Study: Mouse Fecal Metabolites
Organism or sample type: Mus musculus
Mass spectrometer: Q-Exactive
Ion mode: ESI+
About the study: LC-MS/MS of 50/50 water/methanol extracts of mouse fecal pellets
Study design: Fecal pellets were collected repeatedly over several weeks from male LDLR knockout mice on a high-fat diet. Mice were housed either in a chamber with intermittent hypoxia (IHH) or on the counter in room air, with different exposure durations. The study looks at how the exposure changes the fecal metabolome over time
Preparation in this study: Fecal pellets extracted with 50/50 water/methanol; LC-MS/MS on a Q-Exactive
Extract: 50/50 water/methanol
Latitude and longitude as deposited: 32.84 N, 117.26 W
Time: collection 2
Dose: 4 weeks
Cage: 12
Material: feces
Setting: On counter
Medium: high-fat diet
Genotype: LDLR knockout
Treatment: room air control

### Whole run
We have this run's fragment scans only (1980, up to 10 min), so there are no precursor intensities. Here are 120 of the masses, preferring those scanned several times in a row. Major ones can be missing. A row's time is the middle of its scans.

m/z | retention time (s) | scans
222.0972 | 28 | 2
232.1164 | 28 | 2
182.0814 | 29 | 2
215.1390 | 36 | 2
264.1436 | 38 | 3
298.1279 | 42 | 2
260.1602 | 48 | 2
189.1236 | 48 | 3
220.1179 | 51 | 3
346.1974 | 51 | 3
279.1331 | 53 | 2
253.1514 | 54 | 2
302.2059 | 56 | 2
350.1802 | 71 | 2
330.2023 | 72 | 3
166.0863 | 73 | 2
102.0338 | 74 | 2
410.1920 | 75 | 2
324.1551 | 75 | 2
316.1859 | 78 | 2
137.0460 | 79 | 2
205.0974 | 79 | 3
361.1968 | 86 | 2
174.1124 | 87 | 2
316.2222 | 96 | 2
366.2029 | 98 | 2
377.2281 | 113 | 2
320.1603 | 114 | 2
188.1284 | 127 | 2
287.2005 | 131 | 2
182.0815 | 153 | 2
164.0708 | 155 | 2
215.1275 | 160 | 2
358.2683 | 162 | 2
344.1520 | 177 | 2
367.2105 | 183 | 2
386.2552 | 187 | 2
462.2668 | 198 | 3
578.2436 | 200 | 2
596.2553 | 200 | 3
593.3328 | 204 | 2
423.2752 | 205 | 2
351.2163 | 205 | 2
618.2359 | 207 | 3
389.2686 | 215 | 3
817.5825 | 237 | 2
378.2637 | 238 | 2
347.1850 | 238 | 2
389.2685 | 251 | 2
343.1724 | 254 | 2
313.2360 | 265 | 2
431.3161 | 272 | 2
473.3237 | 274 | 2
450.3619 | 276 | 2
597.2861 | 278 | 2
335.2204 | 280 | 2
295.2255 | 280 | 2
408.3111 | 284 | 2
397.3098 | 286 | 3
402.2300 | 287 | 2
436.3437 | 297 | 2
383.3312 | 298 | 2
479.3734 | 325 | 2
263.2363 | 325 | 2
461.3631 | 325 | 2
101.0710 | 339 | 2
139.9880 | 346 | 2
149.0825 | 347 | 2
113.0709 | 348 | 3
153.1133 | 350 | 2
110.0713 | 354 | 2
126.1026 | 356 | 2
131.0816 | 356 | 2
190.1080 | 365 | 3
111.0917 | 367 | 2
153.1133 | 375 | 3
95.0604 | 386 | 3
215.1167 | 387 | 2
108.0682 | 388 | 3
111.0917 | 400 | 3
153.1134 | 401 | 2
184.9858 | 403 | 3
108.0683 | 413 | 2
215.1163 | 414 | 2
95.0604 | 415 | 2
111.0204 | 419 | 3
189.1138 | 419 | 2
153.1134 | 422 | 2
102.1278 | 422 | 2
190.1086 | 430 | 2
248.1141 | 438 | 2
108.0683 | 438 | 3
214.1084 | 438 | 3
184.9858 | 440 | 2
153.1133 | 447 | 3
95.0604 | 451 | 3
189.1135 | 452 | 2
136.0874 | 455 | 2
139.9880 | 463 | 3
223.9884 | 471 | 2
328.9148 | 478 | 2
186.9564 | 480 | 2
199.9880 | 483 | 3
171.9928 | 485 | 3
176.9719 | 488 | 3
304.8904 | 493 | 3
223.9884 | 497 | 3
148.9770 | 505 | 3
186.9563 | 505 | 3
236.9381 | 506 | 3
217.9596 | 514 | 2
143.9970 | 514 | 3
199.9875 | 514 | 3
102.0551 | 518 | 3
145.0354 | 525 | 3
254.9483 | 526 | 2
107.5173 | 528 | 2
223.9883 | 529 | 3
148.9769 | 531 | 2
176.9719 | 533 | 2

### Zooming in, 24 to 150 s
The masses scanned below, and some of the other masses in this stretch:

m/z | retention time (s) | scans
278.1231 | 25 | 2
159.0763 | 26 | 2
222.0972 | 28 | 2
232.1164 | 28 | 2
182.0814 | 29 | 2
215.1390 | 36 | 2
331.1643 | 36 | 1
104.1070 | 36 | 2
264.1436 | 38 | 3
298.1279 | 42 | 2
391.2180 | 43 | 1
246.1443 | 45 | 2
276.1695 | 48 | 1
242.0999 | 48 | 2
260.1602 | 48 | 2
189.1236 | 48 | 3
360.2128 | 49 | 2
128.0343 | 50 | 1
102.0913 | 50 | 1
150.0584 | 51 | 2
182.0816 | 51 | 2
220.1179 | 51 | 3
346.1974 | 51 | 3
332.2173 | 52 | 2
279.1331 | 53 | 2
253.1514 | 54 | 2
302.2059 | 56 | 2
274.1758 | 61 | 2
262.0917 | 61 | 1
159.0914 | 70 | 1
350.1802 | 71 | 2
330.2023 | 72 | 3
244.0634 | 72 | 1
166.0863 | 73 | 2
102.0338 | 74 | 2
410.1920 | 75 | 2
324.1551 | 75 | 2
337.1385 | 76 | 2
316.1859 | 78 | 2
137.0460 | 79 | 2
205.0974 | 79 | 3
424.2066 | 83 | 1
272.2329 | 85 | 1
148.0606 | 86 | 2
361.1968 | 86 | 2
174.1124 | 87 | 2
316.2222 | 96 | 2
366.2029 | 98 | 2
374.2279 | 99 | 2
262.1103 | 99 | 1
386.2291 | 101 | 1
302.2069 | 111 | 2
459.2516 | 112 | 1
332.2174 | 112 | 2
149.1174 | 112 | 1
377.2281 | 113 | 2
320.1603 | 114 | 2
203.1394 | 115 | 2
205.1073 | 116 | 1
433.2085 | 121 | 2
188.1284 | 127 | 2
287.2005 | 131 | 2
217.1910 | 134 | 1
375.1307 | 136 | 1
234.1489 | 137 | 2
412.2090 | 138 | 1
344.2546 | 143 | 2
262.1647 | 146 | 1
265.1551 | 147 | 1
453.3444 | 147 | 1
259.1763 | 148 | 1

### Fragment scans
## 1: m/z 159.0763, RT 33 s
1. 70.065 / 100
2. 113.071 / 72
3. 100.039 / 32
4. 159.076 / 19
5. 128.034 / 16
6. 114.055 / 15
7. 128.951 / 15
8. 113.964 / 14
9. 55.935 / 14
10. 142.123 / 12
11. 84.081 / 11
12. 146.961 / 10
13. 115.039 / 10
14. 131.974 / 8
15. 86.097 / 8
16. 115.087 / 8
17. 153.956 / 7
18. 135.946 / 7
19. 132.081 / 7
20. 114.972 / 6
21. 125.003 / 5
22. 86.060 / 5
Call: Ion formula C6H11N2O3+; adduct and structure open. May be an in-source fragment.
Fragment ions: m/z 70.065 C4H8N+ loss of C2H3NO3; m/z 84.081 C5H10N+ loss of CHNO3; m/z 86.060 C4H8NO+ loss of C2H3NO2; m/z 100.039 C4H6NO2+ loss of C2H5NO; m/z 113.071 C5H9N2O+ loss of CH2O2; m/z 114.055 C5H8NO2+ loss of CH3NO; m/z 115.039 C5H7O3+ loss of CH4N2; m/z 115.087 C5H11N2O+ loss of CO2; m/z 128.034 C5H6NO3+ loss of CH5N; m/z 159.076 C6H11N2O3+ (precursor)

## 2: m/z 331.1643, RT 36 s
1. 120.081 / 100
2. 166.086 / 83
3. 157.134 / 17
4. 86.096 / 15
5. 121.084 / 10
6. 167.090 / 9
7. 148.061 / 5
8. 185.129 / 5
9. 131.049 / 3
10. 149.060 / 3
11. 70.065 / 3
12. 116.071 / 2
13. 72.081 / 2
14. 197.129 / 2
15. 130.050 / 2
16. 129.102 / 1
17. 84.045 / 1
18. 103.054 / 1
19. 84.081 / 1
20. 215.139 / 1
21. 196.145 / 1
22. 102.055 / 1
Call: Tentative composition C18H23N2O4+. Class: Carboxylic acids and derivatives.
Fragment ions: m/z 86.096 C5H12N+; m/z 120.081 C8H10N+; m/z 148.061 C5H10NO4+ loss of C13H13N; m/z 157.134 C8H17N2O+ loss of C10H6O3; m/z 166.086 C9H12NO2+ loss of C9H11NO2; m/z 185.129 C9H17N2O2+ loss of C9H6O2

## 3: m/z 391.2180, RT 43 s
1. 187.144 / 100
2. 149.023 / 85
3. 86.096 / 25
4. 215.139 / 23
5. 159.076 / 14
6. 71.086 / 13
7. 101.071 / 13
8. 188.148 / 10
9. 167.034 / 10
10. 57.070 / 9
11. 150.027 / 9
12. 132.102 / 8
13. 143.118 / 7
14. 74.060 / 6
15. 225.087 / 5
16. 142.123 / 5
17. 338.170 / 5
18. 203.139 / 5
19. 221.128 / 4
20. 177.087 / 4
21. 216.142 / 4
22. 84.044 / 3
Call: Ion C16H31N4O7+, likely [M+H]+ of C16H30N4O7; structure open. Class: Polypeptides.
Fragment ions: m/z 57.070 C4H9+; m/z 71.086 C5H11+; m/z 74.060 C3H8NO+; m/z 86.096 C5H12N+; m/z 101.071 C4H9N2O+; m/z 132.102 C6H14NO2+; m/z 142.123 C8H16NO+; m/z 143.118 C7H15N2O+; m/z 149.023 C8H5O3+; m/z 159.076 C6H11N2O3+; m/z 167.034 C8H7O4+; m/z 177.087 C6H13N2O4+; m/z 187.144 C9H19N2O2+; m/z 203.139 C9H19N2O3+ loss of C7H12N2O4; m/z 215.139 C10H19N2O3+ loss of C6H12N2O4; m/z 338.170 C16H24N3O5+ loss of 2 H2O + NH3

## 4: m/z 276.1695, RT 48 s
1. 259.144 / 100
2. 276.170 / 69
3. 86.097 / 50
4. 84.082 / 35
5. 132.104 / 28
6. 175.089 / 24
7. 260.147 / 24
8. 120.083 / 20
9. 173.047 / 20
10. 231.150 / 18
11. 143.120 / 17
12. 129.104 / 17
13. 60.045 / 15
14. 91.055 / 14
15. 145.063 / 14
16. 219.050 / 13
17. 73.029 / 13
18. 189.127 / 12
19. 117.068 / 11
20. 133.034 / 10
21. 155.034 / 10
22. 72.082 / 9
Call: Ion formula C15H22N3O2+; adduct and structure open.
Fragment ions: m/z 60.045 C2H6NO+; m/z 72.082 C4H10N+; m/z 73.029 C3H5O2+; m/z 84.082 C5H10N+ loss of C10H12N2O2; m/z 86.097 C5H12N+ loss of C10H10N2O2; m/z 91.055 C7H7+ loss of C8H15N3O2; m/z 145.063 C8H7N3+•; m/z 173.047 C10H7NO2+•; m/z 189.127 C13H17O+ loss of C2H5N3O; m/z 231.150 C14H19N2O+ loss of CH3NO; m/z 259.144 C15H19N2O2+ loss of NH3; m/z 276.170 C15H22N3O2+ (precursor)
Ranked candidates for C15H21N3O2 [M+H]+: 3-(4-aminobutyl)-6-benzylpiperazine-2,5-dione, NCCCCC1NC(=O)C(Cc2ccccc2)NC1=O: 0.11; other: 0.89

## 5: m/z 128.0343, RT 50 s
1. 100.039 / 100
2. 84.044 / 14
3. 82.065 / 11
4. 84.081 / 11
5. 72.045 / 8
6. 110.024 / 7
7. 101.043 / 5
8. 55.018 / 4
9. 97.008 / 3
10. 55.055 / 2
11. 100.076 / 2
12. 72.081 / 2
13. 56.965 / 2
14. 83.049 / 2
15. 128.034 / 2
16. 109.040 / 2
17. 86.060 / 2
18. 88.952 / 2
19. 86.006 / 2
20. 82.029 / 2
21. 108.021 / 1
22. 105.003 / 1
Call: Ion formula C5H6NO3+; adduct and structure open.
Fragment ions: m/z 72.045 C3H6NO+ loss of C2O2; m/z 84.044 C4H6NO+ loss of CO2; m/z 100.039 C4H6NO2+ loss of CO; m/z 110.024 C5H4NO2+ loss of H2O; m/z 128.034 C5H6NO3+ (precursor)
Ranked candidates: 2,5-dihydroxypyrrole-1-carbaldehyde, O=Cn1c(O)ccc1O as [M+H]+: 0.09; alpha-Ketoglutaramate, NC(=O)CCC(=O)C(=O)O as [M+H-H2O]+: 0.05; 2,5-dihydroxy-1H-pyrrole-3-carbaldehyde, O=Cc1cc(O)[nH]c1O as [M+H]+: 0.04; other: 0.82

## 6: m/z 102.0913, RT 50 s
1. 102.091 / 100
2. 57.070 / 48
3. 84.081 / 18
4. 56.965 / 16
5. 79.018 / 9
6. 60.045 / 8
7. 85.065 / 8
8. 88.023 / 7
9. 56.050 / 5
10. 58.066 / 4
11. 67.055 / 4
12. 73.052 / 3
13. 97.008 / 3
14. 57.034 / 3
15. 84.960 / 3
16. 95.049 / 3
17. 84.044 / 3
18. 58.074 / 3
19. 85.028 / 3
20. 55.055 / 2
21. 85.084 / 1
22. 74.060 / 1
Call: Ion formula C5H12NO+; adduct and structure open.
Fragment ions: m/z 56.050 C3H6N+ loss of C2H6O; m/z 57.034 C3H5O+ loss of C2H7N; m/z 57.070 C4H9+ loss of CH3NO; m/z 58.066 C3H8N+ loss of C2H4O; m/z 60.045 C2H6NO+ loss of C3H6; m/z 67.055 C5H7+ loss of H2O + NH3; m/z 84.081 C5H10N+ loss of H2O; m/z 85.065 C5H9O+ loss of NH3; m/z 102.091 C5H12NO+ (precursor)

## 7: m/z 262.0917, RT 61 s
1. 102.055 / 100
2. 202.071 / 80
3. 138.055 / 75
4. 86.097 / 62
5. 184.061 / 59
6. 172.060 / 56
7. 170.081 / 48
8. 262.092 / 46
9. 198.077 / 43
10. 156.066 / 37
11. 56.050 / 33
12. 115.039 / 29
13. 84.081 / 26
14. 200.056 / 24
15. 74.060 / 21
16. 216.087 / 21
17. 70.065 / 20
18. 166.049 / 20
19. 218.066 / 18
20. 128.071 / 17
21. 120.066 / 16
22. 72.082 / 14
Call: Ion formula C10H16NO7+; adduct and structure open.
Fragment ions: m/z 56.050 C3H6N+; m/z 70.065 C4H8N+ loss of C6H8O7; m/z 72.082 C4H10N+ loss of C6H6O7; m/z 74.060 C3H8NO+ loss of C7H8O6; m/z 84.081 C5H10N+ loss of C5H6O7; m/z 86.097 C5H12N+ loss of C5H4O7; m/z 102.055 C4H8NO2+ loss of C6H8O5; m/z 115.039 C5H7O3+ loss of C5H9NO4; m/z 120.066 C4H10NO3+ loss of C6H6O4; m/z 128.071 C6H10NO2+ loss of C4H6O5; m/z 138.055 C7H8NO2+ loss of C3H8O5; m/z 156.066 C7H10NO3+ loss of C3H6O4; m/z 166.049 C8H8NO3+; m/z 170.081 C8H12NO3+ loss of C2H4O4; m/z 172.060 C7H10NO4+ loss of C3H6O3; m/z 184.061 C8H10NO4+ loss of C2H6O3; m/z 198.077 C9H12NO4+ loss of CH2O2 + H2O; m/z 200.056 C8H10NO5+ loss of C2H6O2; m/z 202.071 C8H12NO5+ loss of C2H4O2; m/z 216.087 C9H14NO5+ loss of CH2O2; m/z 218.066 C8H12NO6+ loss of C2H4O; m/z 262.092 C10H16NO7+ (precursor)

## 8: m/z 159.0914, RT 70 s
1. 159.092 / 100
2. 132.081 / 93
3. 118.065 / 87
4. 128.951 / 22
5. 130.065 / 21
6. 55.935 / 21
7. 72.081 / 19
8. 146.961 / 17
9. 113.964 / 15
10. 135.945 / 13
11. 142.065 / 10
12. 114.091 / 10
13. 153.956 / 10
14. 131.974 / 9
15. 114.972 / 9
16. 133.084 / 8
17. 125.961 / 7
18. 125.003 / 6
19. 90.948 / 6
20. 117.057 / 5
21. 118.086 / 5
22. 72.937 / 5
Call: Ion formula C10H11N2+; adduct and structure open.
Fragment ions: m/z 118.065 C8H8N+ loss of C2H3N; m/z 130.065 C9H8N+ loss of CH3N; m/z 132.081 C9H10N+ loss of HCN; m/z 142.065 C10H8N+ loss of NH3; m/z 159.092 C10H11N2+ (precursor)

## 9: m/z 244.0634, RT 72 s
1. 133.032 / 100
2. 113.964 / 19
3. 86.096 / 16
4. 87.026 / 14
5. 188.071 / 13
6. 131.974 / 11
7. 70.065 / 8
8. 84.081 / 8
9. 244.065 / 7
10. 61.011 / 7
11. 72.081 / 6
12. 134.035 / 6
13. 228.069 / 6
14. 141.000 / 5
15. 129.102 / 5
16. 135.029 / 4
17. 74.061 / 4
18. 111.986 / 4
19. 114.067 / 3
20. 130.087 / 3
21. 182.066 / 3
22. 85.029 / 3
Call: Tentative composition C10H14NO4S+.
Fragment ions: m/z 61.011 C2H5S+ loss of C8H9NO4; m/z 70.065 C4H8N+ loss of C6H6O4S; m/z 72.081 C4H10N+ loss of C6H4O4S; m/z 84.081 C5H10N+ loss of C5H4O4S; m/z 87.026 C4H7S+ loss of C6H7NO4; m/z 113.964 C3NO2S+ loss of C7H14O2; m/z 131.974 C3H2NO3S+ loss of C7H12O; m/z 133.032 C5H9O2S+ loss of C5H5NO2; m/z 141.000 C6H5O2S+ loss of C4H9NO2; m/z 244.065 C10H14NO4S+ (precursor)

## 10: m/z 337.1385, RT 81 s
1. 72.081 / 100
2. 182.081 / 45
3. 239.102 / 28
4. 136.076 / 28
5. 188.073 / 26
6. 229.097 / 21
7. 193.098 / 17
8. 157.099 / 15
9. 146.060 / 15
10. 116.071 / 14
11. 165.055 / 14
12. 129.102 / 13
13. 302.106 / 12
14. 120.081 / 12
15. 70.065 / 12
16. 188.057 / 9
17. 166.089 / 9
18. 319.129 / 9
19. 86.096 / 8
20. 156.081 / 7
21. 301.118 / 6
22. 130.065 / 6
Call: Ion C16H21N2O6+, likely [M+H]+ of C16H20N2O6; structure open. Class: Carboxylic acids and derivatives.
Fragment ions: m/z 70.065 C4H8N+; m/z 72.081 C4H10N+; m/z 86.096 C5H12N+; m/z 116.071 C5H10NO2+; m/z 120.081 C8H10N+; m/z 129.102 C6H13N2O+; m/z 130.065 C9H8N+; m/z 136.076 C8H10NO+; m/z 146.060 C9H8NO+ loss of C7H13NO5; m/z 156.081 C11H10N+ loss of C5H11NO6; m/z 165.055 C9H9O3+ loss of C7H12N2O3; m/z 182.081 C9H12NO3+ loss of C7H9NO3; m/z 193.098 C10H13N2O2+ loss of C6H8O4; m/z 229.097 C13H13N2O2+ loss of C3H8O4; m/z 239.102 C11H15N2O4+ loss of C5H6O2; m/z 301.118 C16H17N2O4+ loss of 2 H2O; m/z 319.129 C16H19N2O5+ loss of H2O

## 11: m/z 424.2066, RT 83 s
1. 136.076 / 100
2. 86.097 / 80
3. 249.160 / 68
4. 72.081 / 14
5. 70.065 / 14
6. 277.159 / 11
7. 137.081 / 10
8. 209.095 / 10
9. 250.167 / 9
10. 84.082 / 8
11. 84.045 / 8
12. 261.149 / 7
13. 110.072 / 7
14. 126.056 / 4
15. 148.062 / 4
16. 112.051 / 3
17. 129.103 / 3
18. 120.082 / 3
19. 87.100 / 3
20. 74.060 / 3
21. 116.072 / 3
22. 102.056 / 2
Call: Ion C20H30N3O7+, likely [M+H]+ of C20H29N3O7; structure open. Class: Polypeptides.
Fragment ions: m/z 70.065 C4H8N+; m/z 72.081 C4H10N+; m/z 84.045 C4H6NO+; m/z 84.082 C5H10N+; m/z 86.097 C5H12N+; m/z 126.056 C6H8NO2+; m/z 136.076 C8H10NO+; m/z 249.160 C14H21N2O2+ loss of C6H9NO5; m/z 250.167 C11H24NO5+ loss of C9H6N2O2; m/z 261.149 C16H21O3+ loss of C4H9N3O4; m/z 277.159 C18H19N3+•
Ranked candidates for C20H29N3O7 [M+H]+: Ile-Tyr-Glu, CCC(C)C(N)C(=O)NC(Cc1ccc(O)cc1)C(=O)NC(CCC(=O)O)C(=O)O: 0.43; Leu-Tyr-Glu, CC(C)CC(N)C(=O)NC(Cc1ccc(O)cc1)C(=O)NC(CCC(=O)O)C(=O)O: 0.07; other: 0.50

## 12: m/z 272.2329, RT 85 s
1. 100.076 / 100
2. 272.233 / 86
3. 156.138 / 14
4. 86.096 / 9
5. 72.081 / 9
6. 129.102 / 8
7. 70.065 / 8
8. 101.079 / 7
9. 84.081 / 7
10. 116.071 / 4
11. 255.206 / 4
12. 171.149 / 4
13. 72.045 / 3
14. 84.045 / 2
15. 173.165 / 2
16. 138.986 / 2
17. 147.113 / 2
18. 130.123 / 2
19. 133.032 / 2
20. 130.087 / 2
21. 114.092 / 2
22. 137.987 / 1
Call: Ion C14H30N3O2+, likely [M+H]+ of C14H29N3O2; structure open.
Fragment ions: m/z 70.065 C4H8N+; m/z 72.081 C4H10N+; m/z 84.081 C5H10N+ loss of C9H20N2O2; m/z 86.096 C5H12N+ loss of C9H18N2O2; m/z 100.076 C5H10NO+ loss of C9H20N2O; m/z 116.071 C5H10NO2+ loss of C9H20N2; m/z 129.102 C6H13N2O+ loss of C8H17NO; m/z 156.138 C9H18NO+ loss of C5H12N2O; m/z 255.206 C14H27N2O2+ loss of NH3; m/z 272.233 C14H30N3O2+ (precursor)

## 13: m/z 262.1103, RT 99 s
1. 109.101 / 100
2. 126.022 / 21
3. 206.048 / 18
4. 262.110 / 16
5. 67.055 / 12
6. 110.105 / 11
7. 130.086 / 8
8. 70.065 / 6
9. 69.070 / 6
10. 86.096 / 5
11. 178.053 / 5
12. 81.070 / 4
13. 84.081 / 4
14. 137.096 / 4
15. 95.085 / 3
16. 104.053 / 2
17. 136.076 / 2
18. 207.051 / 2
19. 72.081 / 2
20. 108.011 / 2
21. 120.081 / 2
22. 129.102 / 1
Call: Ion C11H20NO4S+, likely [M+H]+ of C11H19NO4S; structure open.
Fragment ions: m/z 67.055 C5H7+ loss of C6H13NO4S; m/z 69.070 C5H9+ loss of C6H11NO4S; m/z 70.065 C4H8N+ loss of C7H12O4S; m/z 81.070 C6H9+ loss of C5H11NO4S; m/z 84.081 C5H10N+ loss of C6H10O4S; m/z 86.096 C5H12N+ loss of C6H8O4S; m/z 109.101 C8H13+ loss of C3H7NO4S; m/z 126.022 C2H8NO3S+ loss of C9H12O; m/z 130.086 C6H12NO2+ loss of C5H8O2S; m/z 178.053 C6H12NO3S+ loss of C5H8O; m/z 206.048 C7H12NO4S+ loss of C4H8; m/z 262.110 C11H20NO4S+ (precursor)

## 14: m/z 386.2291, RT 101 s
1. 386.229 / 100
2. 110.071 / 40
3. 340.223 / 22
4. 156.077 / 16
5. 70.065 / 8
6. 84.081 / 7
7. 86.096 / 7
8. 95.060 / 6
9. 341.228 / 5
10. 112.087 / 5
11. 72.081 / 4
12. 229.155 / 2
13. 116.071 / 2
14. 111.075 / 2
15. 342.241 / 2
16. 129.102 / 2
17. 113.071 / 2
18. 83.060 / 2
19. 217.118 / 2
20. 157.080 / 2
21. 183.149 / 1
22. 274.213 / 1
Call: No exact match. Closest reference: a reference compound, CCCCCC(C)NC(Cc1cnc[nH]1)C(=O)O ([M+H]+ 254.1863), shifted by +132.0423 (+C5H8O4). 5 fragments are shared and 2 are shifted. So [M+H]+ of C18H31N3O6. The scaffold is a hypothesis.
Fragment ions: m/z 83.060 C4H7N2+; m/z 95.060 C5H7N2+; m/z 110.071 C5H8N3+; m/z 112.087 C5H10N3+; m/z 156.077 C6H10N3O2+; m/z 340.223 C17H30N3O4+ loss of CH2O2; m/z 342.241 C17H32N3O4+ loss of CO2; m/z 386.229 C18H32N3O6+ (precursor)

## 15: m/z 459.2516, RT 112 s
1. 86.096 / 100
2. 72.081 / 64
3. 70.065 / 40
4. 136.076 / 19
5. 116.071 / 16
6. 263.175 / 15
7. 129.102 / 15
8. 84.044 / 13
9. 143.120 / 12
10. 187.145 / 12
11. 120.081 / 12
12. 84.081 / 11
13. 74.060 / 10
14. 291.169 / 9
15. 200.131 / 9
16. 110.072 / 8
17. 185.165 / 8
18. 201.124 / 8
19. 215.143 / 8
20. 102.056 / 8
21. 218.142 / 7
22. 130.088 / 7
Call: Tentative formulas, best first: C22H39N2O6S+, score 0.13. By mass alone: 120.081 C8H10N+, 116.071 C5H10NO2+, 102.056 C4H8NO2+, 86.096 C5H12N+, 84.081 C5H10N+, 84.044 C4H6NO+, 74.060 C3H8NO+, 72.081 C4H10N+, 70.065 C4H8N+.

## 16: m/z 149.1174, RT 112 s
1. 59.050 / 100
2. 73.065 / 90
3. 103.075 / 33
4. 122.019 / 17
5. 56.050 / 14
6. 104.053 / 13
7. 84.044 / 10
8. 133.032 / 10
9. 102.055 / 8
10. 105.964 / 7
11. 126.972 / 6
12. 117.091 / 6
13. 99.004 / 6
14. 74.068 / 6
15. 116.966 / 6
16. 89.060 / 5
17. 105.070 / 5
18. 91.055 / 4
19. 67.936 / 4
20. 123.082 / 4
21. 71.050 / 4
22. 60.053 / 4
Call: Ion C7H17O3+, likely [M+H]+ of C7H16O3; structure open. Class: Organooxygen compounds.
Fragment ions: m/z 59.050 C3H7O+ loss of C4H10O2; m/z 73.065 C4H9O+ loss of C3H8O2; m/z 89.060 C4H9O2+ loss of C3H8O; m/z 103.075 C5H11O2+ loss of C2H6O; m/z 117.091 C6H13O2+ loss of CH4O
Ranked candidates for C7H16O3 [M+H]+: 1-ethoxy-2-(2-methoxyethoxy)ethane, CCOCCOCCOC: 0.33; other: 0.67

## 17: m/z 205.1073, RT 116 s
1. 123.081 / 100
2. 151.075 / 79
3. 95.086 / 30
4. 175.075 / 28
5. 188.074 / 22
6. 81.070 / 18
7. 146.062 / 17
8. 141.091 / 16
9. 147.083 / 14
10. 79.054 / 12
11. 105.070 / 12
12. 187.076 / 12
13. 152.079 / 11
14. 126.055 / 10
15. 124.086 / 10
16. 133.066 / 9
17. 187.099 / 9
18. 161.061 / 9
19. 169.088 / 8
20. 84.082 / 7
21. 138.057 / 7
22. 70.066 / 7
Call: Ion C9H17O5+, likely [M+H]+ of C9H16O5; structure open.
Fragment ions: m/z 79.054 C6H7+; m/z 81.070 C6H9+ loss of C3H8O5; m/z 95.086 C7H11+ loss of C2H6O5; m/z 105.070 C8H9+; m/z 123.081 C8H11O+; m/z 141.091 C8H13O2+ loss of CH2O2 + H2O; m/z 151.075 C9H11O2+ loss of 3 H2O
Ranked candidates for C9H16O5 [M+H]+: 4-hydroxynonanedioic acid, O=C(O)CCCCC(O)CCC(=O)O: 0.14; 3-hydroxynonanedioic acid, O=C(O)CCCCCC(O)CC(=O)O (in silico): 0.03; other: 0.83

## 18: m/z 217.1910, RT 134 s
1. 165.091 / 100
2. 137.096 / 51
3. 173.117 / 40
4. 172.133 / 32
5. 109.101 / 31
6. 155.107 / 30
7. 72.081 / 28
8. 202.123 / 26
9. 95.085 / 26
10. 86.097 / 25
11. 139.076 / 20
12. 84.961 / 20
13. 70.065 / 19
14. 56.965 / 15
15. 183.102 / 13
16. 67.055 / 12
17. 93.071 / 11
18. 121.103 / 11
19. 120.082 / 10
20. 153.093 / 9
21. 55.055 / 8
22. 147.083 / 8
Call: Neutral losses: C2H7N to 172.133. By mass alone: 109.101 C8H13+, 95.085 C7H11+, 86.097 C5H12N+, 72.081 C4H10N+, 70.065 C4H8N+, 55.055 C4H7+.

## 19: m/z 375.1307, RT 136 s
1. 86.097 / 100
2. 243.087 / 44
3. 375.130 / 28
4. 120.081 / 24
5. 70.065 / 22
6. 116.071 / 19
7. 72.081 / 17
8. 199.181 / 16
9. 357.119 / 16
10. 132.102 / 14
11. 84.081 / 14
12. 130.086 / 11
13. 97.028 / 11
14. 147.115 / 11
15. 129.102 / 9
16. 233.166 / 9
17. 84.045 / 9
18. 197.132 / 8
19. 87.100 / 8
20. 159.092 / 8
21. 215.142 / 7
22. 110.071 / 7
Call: Tentative formulas, best first: C15H24N2O7P+, score 0.58; C17H19N4O6+, score 0.08. The first would be C15H23N2O7P as [M+H]+. Assuming C15H24N2O7P+: assigned product ions: 357.119 C15H22N2O6P+, 233.166 C14H21N2O+, 197.132 C15H17+, 159.092 C10H11N2+, 132.102 C6H14NO2+, 130.086 C6H12NO2+, 129.102 C6H13N2O+, 120.081 C8H10N+, 116.071 C5H10NO2+, 97.028 C5H5O2+, 86.097 C5H12N+, 84.081 C5H10N+, 84.045 C4H6NO+, 72.081 C4H10N+, 70.065 C4H8N+. Neutral losses: H2O to 357.119, C5H8O4 to 243.087.

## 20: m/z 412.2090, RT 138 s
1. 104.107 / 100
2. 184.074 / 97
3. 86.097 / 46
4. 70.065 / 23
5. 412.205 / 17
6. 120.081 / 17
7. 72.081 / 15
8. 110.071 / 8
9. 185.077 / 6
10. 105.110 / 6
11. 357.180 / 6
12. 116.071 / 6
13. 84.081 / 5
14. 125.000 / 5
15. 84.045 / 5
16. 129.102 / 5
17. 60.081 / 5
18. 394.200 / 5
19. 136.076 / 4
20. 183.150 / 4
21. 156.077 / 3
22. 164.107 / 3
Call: Ion C17H35NO8P+, likely [M+H]+ of C17H34NO8P; structure open.
Fragment ions: m/z 60.081 C3H10N+; m/z 70.065 C4H8N+; m/z 72.081 C4H10N+; m/z 84.045 C4H6NO+; m/z 84.081 C5H10N+; m/z 86.097 C5H12N+; m/z 104.107 C5H14NO+; m/z 116.071 C5H10NO2+; m/z 120.081 C8H10N+; m/z 125.000 C2H6O4P+; m/z 136.076 C8H10NO+; m/z 184.074 C5H15NO4P+; m/z 394.200 C17H33NO7P+ loss of H2O; m/z 412.205 C17H35NO8P+ (precursor)

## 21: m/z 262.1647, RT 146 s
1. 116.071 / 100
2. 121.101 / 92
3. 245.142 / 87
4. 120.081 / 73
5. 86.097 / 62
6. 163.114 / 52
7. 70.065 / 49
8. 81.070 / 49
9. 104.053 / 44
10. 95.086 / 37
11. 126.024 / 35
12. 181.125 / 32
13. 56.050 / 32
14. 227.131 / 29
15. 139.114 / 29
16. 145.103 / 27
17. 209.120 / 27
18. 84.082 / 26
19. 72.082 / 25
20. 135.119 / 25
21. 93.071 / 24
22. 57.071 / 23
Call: Ion formula C12H24NO5+; adduct and structure open.
Fragment ions: m/z 57.071 C4H9+; m/z 81.070 C6H9+ loss of C6H15NO5; m/z 93.071 C7H9+; m/z 95.086 C7H11+ loss of C5H13NO5; m/z 121.101 C9H13+

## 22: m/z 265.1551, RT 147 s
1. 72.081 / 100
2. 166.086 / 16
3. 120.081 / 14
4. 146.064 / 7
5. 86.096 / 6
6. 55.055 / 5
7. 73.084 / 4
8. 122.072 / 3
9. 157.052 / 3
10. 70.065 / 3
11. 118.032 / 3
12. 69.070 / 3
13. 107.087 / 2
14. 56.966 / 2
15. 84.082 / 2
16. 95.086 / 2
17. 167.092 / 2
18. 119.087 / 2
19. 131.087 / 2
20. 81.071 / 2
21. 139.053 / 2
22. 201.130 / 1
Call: Neutral formula C14H20N2O3 ([M+H]+); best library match Valylphenylalanine, SMILES CC(C)C(N)C(=O)NC(Cc1ccccc1)C(=O)O.
Fragment ions: m/z 55.055 C4H7+; m/z 70.065 C4H8N+ loss of C10H13NO3; m/z 72.081 C4H10N+ valine immonium; m/z 84.082 C5H10N+ loss of C9H11NO3; m/z 86.096 C5H12N+ loss of C9H9NO3; m/z 120.081 C8H10N+ phenylalanine immonium; m/z 166.086 C9H12NO2+ (*NC(Cc1ccccc1)C(=O)O)

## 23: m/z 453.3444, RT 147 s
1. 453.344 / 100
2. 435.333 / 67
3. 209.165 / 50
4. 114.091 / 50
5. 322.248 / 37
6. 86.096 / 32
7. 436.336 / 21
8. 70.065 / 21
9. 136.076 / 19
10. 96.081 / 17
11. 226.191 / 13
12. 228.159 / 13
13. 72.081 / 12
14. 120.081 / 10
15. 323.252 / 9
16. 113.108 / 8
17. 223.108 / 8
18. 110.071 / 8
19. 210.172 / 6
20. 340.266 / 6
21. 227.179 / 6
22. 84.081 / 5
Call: Ion formula C24H45N4O4+; adduct and structure open. Class: Lactams.
Fragment ions: m/z 70.065 C4H8N+; m/z 72.081 C4H10N+; m/z 84.081 C5H10N+; m/z 86.096 C5H12N+; m/z 96.081 C6H10N+; m/z 110.071 C5H8N3+; m/z 113.108 C6H13N2+; m/z 114.091 C6H12NO+; m/z 120.081 C8H10N+; m/z 136.076 C8H10NO+; m/z 209.165 C12H21N2O+; m/z 223.108 C11H15N2O3+; m/z 226.191 C12H24N3O+; m/z 227.179 C17H23+; m/z 228.159 C12H22NO3+; m/z 322.248 C18H32N3O2+ loss of C6H13NO2; m/z 435.333 C24H43N4O3+ loss of H2O; m/z 453.344 C24H45N4O4+ (precursor)

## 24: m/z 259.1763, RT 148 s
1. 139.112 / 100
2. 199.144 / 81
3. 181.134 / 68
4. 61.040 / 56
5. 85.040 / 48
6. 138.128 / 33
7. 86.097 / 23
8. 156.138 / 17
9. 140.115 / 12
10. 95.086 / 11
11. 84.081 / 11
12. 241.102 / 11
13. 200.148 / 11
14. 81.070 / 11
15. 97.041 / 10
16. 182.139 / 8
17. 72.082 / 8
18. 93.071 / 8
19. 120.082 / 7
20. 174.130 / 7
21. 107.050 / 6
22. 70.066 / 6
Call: Tentative formulas, best first: C11H23N4O3+, score 0.33. By mass alone: 97.041 C4H5N2O+, 95.086 C7H11+, 86.097 C5H12N+, 85.040 C3H5N2O+, 84.081 C5H10N+, 72.082 C4H10N+, 70.066 C4H8N+.

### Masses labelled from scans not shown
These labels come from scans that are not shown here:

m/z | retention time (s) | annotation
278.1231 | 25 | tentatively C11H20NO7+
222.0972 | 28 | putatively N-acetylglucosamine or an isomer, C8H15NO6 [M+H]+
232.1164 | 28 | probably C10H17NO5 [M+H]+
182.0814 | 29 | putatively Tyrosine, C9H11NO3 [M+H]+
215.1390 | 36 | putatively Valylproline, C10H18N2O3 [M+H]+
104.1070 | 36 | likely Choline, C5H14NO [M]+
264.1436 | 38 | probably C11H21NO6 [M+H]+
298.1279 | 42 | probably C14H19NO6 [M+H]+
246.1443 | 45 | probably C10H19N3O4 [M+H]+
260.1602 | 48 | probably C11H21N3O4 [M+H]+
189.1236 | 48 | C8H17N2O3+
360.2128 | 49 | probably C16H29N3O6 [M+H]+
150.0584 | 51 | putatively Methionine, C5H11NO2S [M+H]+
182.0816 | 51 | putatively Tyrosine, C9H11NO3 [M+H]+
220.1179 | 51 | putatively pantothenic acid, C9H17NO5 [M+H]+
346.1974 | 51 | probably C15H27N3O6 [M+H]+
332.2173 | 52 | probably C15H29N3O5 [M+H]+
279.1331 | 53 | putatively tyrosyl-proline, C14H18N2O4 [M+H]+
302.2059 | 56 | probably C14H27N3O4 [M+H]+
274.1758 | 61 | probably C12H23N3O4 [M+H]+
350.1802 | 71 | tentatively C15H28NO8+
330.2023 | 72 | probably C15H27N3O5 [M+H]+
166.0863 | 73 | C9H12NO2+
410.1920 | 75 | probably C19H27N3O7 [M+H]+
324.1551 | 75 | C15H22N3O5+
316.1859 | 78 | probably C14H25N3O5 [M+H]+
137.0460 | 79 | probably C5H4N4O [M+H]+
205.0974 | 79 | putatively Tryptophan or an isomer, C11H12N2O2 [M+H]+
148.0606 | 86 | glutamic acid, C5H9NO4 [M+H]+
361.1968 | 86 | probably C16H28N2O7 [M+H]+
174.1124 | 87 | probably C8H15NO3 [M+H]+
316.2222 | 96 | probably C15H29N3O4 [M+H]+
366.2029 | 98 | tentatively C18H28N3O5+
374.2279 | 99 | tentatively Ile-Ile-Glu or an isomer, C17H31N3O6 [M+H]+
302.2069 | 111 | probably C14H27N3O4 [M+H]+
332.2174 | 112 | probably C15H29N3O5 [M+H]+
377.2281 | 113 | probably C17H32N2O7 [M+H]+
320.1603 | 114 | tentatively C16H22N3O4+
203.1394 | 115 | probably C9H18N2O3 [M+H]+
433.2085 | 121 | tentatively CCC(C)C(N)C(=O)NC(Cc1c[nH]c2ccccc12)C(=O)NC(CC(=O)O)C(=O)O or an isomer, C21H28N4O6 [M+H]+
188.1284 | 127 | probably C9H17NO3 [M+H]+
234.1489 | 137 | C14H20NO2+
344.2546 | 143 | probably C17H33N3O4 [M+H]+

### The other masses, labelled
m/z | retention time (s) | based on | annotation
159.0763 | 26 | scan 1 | C6H11N2O3+
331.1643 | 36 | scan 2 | tentatively C18H23N2O4+
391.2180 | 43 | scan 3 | probably C16H30N4O7 [M+H]+
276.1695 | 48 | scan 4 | C15H22N3O2+
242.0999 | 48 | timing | probably [M+Na]+ of the molecule that gives 220.1179 (putatively pantothenic acid)
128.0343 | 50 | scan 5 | C5H6NO3+
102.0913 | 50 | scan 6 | C5H12NO+
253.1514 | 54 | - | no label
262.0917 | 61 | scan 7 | C10H16NO7+
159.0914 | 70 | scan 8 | C10H11N2+
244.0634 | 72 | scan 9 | tentatively C10H14NO4S+
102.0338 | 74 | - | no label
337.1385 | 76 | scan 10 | probably C16H20N2O6 [M+H]+
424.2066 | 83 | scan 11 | probably C20H29N3O7 [M+H]+
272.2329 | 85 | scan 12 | probably C14H29N3O2 [M+H]+
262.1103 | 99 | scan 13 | probably C11H19NO4S [M+H]+
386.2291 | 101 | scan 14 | probably C18H31N3O6 [M+H]+
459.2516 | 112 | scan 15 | no label
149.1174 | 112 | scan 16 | probably C7H16O3 [M+H]+
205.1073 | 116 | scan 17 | probably C9H16O5 [M+H]+
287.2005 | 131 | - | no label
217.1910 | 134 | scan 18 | no label
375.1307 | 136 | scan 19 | no label
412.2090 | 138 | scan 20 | probably C17H34NO8P [M+H]+
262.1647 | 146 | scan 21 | C12H24NO5+
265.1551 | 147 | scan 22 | putatively Valylphenylalanine, C14H20N2O3 [M+H]+
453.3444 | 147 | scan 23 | C24H45N4O4+
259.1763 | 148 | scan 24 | no label

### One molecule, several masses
- At 51 s, 2 masses probably come from one molecule, putatively pantothenic acid (C9H17NO5): 220.1179 [M+H]+ and 242.0999 [M+Na]+.